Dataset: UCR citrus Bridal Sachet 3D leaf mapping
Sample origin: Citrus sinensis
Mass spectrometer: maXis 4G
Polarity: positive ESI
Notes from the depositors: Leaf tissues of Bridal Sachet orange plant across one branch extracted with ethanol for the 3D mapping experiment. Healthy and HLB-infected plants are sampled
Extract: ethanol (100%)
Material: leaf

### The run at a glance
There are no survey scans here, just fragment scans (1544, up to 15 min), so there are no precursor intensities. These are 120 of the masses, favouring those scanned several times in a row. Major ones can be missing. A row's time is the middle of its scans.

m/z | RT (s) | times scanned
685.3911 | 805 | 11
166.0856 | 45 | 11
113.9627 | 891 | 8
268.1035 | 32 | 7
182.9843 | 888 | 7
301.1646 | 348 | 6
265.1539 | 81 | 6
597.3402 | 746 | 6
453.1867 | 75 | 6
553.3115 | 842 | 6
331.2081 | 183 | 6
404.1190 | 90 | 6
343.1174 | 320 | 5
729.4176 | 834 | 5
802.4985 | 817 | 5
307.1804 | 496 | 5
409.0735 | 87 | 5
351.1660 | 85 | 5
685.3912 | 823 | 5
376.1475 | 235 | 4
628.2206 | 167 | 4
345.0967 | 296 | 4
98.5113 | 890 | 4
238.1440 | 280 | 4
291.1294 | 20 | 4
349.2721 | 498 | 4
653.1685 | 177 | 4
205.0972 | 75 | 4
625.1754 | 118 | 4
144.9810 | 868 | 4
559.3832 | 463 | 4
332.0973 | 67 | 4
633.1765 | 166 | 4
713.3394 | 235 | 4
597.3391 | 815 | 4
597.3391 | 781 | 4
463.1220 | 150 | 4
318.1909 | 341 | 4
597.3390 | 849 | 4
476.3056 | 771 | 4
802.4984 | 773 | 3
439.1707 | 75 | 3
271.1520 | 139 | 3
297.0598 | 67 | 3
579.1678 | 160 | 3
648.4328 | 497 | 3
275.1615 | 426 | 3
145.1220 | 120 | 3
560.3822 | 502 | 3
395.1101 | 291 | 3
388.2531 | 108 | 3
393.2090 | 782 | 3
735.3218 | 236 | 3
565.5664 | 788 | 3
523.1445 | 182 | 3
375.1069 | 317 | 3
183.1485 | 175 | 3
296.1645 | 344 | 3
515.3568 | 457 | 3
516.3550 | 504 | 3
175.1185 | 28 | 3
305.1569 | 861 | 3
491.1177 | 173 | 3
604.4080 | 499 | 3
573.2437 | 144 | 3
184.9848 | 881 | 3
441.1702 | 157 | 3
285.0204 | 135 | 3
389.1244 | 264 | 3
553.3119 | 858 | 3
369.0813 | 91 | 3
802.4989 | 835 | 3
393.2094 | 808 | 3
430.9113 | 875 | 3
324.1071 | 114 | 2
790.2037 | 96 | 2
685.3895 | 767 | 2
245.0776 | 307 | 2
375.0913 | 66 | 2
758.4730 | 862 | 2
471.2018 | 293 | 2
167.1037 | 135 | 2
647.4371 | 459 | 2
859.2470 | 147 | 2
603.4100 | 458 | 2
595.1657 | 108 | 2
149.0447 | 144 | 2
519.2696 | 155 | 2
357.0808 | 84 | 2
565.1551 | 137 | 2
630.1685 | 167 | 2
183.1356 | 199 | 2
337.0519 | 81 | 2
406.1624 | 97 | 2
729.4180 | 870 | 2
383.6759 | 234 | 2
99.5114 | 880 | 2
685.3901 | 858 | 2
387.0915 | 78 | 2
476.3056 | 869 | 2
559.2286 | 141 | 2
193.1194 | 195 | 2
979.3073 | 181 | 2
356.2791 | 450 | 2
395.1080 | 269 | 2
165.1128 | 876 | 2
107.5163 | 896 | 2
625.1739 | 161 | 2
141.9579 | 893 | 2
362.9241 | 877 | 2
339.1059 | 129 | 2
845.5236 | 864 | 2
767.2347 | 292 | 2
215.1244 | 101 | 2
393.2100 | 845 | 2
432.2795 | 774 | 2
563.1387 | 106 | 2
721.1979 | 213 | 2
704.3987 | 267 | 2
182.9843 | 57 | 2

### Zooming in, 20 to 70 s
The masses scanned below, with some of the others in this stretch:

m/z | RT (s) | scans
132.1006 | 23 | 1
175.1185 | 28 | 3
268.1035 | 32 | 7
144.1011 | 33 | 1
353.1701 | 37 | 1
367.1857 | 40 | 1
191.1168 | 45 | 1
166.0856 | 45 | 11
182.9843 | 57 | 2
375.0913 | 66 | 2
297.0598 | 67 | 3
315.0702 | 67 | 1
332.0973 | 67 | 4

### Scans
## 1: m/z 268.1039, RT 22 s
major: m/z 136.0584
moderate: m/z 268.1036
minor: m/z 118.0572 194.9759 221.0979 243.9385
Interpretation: Best ion formula, uncertain: C10H14N5O4+.
Ranked candidates for C10H13N5O4 [M+H]+:
2-(6-aminopurin-9-yl)-5-methoxyoxolane-3,4-diol, COC1OC(n2cnc3c(N)ncnc32)C(O)C1O 27%
not listed 73%

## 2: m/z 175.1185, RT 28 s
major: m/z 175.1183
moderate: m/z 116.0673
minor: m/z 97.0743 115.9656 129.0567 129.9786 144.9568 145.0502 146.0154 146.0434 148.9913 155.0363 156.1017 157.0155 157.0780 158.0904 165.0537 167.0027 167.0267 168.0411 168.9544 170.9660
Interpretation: The ion is C6H15N4O2+. This scan alone may not settle the call.

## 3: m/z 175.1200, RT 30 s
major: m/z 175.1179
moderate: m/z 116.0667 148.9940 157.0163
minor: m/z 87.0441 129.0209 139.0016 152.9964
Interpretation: The ion is C6H15N4O2+. This scan alone may not settle the call.

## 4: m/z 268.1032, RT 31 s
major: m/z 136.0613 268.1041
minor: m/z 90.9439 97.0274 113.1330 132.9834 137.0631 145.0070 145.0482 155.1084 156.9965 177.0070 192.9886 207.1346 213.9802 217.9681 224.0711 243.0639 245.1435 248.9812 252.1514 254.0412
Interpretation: Likely formula C10H13N5O4 ([M+H]+, ion C10H14N5O4+). Class: Purine nucleosides.
Ranked candidates for C10H13N5O4 [M+H]+:
Adenosine, Nc1ncnc2c1ncn2C1OC(CO)C(O)C1O 27%
2-(6-aminopurin-9-yl)-5-methoxyoxolane-3,4-diol, COC1OC(n2cnc3c(N)ncnc32)C(O)C1O 9%
not listed 64%
Peaks:
268.1041 C10H14N5O4+ (precursor)
145.0482 C6H9O4+
136.0613 C5H6N5+
97.0274 C5H5O2+

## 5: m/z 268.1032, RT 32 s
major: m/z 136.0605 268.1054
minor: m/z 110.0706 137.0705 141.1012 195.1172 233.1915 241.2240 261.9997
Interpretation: [M+H]+ of C10H13N5O4; a weak lead is Adenosine, Nc1ncnc2c1ncn2C1OC(CO)C(O)C1O or something close to it. This scan alone may not settle the call.
Ranked candidates for C10H13N5O4 [M+H]+:
Adenosine, Nc1ncnc2c1ncn2C1OC(CO)C(O)C1O 38%
not listed 62%
Peaks:
268.1054 C10H14N5O4+ (precursor)
137.0705 C7H9N2O+
110.0706 C5H8N3+

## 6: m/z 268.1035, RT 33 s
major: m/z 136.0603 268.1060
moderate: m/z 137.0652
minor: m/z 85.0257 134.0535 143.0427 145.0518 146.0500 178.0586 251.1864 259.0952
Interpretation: Neutral losses: C5H8O4 to 136.0603.

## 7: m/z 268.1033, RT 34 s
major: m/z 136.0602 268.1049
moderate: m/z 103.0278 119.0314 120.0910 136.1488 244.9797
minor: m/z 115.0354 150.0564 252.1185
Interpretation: [M+H]+ of C10H13N5O4; best candidate, uncertain: Adenosine, Nc1ncnc2c1ncn2C1OC(CO)C(O)C1O. Class: Purine nucleosides.
Ranked candidates for C10H13N5O4 [M+H]+:
Adenosine, Nc1ncnc2c1ncn2C1OC(CO)C(O)C1O 52%
not listed 48%

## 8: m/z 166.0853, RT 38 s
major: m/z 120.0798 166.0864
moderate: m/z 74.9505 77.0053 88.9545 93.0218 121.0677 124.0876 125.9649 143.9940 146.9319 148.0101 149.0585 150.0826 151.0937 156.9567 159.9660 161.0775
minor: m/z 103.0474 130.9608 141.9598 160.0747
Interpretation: Likely formula C9H11NO2 ([M+H]+, ion C9H12NO2+).

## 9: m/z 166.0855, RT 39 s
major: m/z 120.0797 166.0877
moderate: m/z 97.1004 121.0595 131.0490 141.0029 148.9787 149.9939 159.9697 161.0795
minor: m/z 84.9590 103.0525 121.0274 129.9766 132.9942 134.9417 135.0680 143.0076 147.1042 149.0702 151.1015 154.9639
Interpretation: Neutral losses: H2O + NH3 to 131.0490, CH2O2 to 120.0797. Candidate ion formulas, none certain: C9H12NO2+, score 0.74. If right, neutral C9H11NO2, [M+H]+. If C9H12NO2+: assigned ions: 131.0490 C9H7O+, 121.0274 C7H5O2+, 120.0797 C8H10N+, 103.0525 C8H7+.

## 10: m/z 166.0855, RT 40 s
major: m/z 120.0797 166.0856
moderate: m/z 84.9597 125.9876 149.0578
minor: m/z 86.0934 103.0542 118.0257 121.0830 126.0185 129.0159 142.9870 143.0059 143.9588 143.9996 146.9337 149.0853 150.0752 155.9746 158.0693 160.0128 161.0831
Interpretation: Likely formula C9H11NO2 ([M+H]+, ion C9H12NO2+).
Ranked candidates:
Cinnamic acid, O=C(O)C=Cc1ccccc1 as [M+NH4]+ 10%
Phenylalanine, NC(Cc1ccccc1)C(=O)O as [M+H]+ 9%
not listed 81%
Peaks:
166.0856 C9H12NO2+ (precursor)
149.0578 C9H9O2+
120.0797 C8H10N+
103.0542 C8H7+

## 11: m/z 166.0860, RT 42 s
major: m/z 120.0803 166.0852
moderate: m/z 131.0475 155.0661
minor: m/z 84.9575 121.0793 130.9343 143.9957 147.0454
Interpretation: [M+H]+ of C9H11NO2; best candidate, uncertain: Phenylalanine, NC(Cc1ccccc1)C(=O)O.
Ranked candidates for C9H11NO2 [M+H]+:
Phenylalanine, NC(Cc1ccccc1)C(=O)O 52%
not listed 48%
Peaks:
166.0852 C9H12NO2+ (precursor)
131.0475 C9H7O+
120.0803 C8H10N+

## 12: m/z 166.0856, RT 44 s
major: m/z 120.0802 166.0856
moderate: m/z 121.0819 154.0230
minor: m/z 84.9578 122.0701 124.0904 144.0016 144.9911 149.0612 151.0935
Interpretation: [M+H]+ of C9H11NO2; best candidate, uncertain: Phenylalanine, NC(Cc1ccccc1)C(=O)O. This scan alone may not settle the call.
Ranked candidates for C9H11NO2 [M+H]+:
Phenylalanine, NC(Cc1ccccc1)C(=O)O 66%
not listed 34%
Peaks:
166.0856 C9H12NO2+ (precursor)
120.0802 C8H10N+

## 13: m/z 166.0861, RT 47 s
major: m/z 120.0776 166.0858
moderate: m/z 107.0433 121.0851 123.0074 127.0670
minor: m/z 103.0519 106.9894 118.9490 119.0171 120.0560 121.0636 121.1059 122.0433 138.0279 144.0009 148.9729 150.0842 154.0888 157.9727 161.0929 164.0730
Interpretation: The ion is C9H12NO2+.

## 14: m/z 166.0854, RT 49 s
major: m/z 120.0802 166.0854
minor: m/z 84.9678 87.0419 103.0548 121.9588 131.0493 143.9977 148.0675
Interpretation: [M+H]+ of C9H11NO2, probably Phenylalanine, NC(Cc1ccccc1)C(=O)O.
Ranked candidates for C9H11NO2 [M+H]+:
Phenylalanine, NC(Cc1ccccc1)C(=O)O 73%
not listed 27%
Peaks:
166.0854 C9H12NO2+ (precursor)
131.0493 C9H7O+
120.0802 C8H10N+ phenylalanine immonium
103.0548 C8H7+

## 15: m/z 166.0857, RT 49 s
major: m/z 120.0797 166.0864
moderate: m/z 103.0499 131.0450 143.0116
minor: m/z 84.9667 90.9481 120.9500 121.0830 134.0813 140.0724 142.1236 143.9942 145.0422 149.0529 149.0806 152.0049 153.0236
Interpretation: [M+H]+ of C9H11NO2; best candidate, uncertain: Phenylalanine, NC(Cc1ccccc1)C(=O)O. This scan alone may not settle the call.
Ranked candidates for C9H11NO2 [M+H]+:
Phenylalanine, NC(Cc1ccccc1)C(=O)O 66%
not listed 34%
Peaks:
166.0864 C9H12NO2+ (precursor)
120.0797 C8H10N+

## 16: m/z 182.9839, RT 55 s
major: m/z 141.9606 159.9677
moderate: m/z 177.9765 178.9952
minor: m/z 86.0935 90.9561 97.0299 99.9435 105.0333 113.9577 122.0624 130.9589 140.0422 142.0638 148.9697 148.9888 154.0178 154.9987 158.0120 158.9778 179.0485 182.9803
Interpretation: Likely inorganic or metal-containing ion. This scan alone may not settle the call.

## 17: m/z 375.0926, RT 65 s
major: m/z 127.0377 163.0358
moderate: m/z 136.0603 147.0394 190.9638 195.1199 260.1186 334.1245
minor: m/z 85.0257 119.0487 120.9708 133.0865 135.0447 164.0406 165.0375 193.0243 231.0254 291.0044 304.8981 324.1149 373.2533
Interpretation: The ion is C15H19O11+. This scan alone may not settle the call. Much of the strong signal is not assigned to this ion.

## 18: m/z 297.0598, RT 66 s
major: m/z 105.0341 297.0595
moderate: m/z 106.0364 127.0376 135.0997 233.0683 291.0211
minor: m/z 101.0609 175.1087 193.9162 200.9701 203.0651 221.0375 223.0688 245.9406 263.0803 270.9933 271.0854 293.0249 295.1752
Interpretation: Likely formula C13H12O8 ([M+H]+, ion C13H13O8+). This scan alone may not settle the call.
Ranked candidates for C13H12O8 [M+H]+:
2-(2-benzoyloxy-2-oxoethyl)-2-hydroxybutanedioic acid, O=C(O)CC(O)(CC(=O)OC(=O)c1ccccc1)C(=O)O 8%
2-benzoyloxypropane-1,2,3-tricarboxylic acid, O=C(O)CC(CC(=O)O)(OC(=O)c1ccccc1)C(=O)O 5%
not listed 87%
Peaks:
297.0595 C13H13O8+ (precursor)
127.0376 C6H7O3+
105.0341 C7H5O+
101.0609 C5H9O2+

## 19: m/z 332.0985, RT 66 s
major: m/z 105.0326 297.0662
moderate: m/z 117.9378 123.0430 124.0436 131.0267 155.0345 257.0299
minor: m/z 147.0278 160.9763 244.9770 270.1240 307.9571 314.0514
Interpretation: Likely formula C13H14O9 ([M+NH4]+, ion C13H18NO9+). This scan alone may not settle the call.
Ranked candidates for C13H14O9 [M+NH4]+:
2-benzoyloxy-3,4,5-trihydroxyhexanedioic acid, O=C(OC(C(=O)O)C(O)C(O)C(O)C(=O)O)c1ccccc1 45%
O=C(OC(C(O)C(=O)O)C(O)C(O)C(=O)O)c1ccccc1 (in silico) 4%
not listed 51%
Peaks:
257.0299 C10H9O8+
155.0345 C7H7O4+
147.0278 C5H7O5+
123.0430 C7H7O2+
105.0326 C7H5O+

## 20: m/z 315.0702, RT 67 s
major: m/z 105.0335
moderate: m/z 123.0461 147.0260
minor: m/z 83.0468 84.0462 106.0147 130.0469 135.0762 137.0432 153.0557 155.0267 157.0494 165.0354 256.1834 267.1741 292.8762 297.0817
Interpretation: Appears at about the same time as scan 19, and the two masses fit one molecule, C13H14O9, as [M+NH4]+ there and [M+H]+ here. That would make the ion C13H15O9+.
Peaks:
157.0494 C7H9O4+
137.0432 C4H9O5+
105.0335 C7H5O+

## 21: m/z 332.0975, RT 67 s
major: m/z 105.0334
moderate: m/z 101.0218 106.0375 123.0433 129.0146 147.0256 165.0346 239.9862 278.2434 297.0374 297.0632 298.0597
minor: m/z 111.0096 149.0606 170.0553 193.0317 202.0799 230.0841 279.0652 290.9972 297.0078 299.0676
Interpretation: The ion is C13H18NO9+. This scan alone may not settle the call.

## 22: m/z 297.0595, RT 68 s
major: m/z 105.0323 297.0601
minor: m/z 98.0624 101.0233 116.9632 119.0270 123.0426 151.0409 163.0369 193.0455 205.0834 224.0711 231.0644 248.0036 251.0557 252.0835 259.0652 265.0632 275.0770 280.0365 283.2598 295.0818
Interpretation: Comes out with scan 19, and together they fit one molecule, C13H14O9, as [M+NH4]+ there and [M+H-H2O]+ here. That would make the ion C13H13O8+.
Ranked candidates for C13H12O8 [M+H]+:
2-(2-benzoyloxy-2-oxoethyl)-2-hydroxybutanedioic acid, O=C(O)CC(O)(CC(=O)OC(=O)c1ccccc1)C(=O)O 8%
2-benzoyloxypropane-1,2,3-tricarboxylic acid, O=C(O)CC(CC(=O)O)(OC(=O)c1ccccc1)C(=O)O 5%
not listed 87%
Peaks:
297.0601 C13H13O8+ (precursor)
251.0557 C12H11O6+
163.0369 C9H7O3+
105.0323 C7H5O+
101.0233 C4H5O3+

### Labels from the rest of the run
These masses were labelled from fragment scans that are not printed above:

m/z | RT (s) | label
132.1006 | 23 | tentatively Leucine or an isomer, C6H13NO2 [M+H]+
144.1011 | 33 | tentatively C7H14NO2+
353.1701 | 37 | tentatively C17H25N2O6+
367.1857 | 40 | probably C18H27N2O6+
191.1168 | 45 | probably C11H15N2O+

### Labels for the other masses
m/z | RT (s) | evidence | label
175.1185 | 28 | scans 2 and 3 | probably C6H15N4O2+
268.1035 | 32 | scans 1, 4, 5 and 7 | tentatively Adenosine or an isomer, C10H13N5O4 [M+H]+
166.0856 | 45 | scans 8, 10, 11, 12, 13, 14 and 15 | likely Phenylalanine, C9H11NO2 [M+H]+
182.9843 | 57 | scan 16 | probably an inorganic or metal-containing ion
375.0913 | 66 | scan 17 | probably C15H19O11+ (the spectrum may be mixed)
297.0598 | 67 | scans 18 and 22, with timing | probably [M+H-H2O]+ of the molecule that gives 332.0973 (C13H14O9)
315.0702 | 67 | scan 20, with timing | probably [M+H]+ of the molecule that gives 332.0973 (C13H14O9)
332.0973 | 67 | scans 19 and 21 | probably C13H14O9 [M+NH4]+

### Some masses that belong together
- At 67 s, 3 masses probably come from one molecule, C13H14O9: 332.0973 [M+NH4]+, 315.0702 [M+H]+ and 297.0598 [M+H-H2O]+.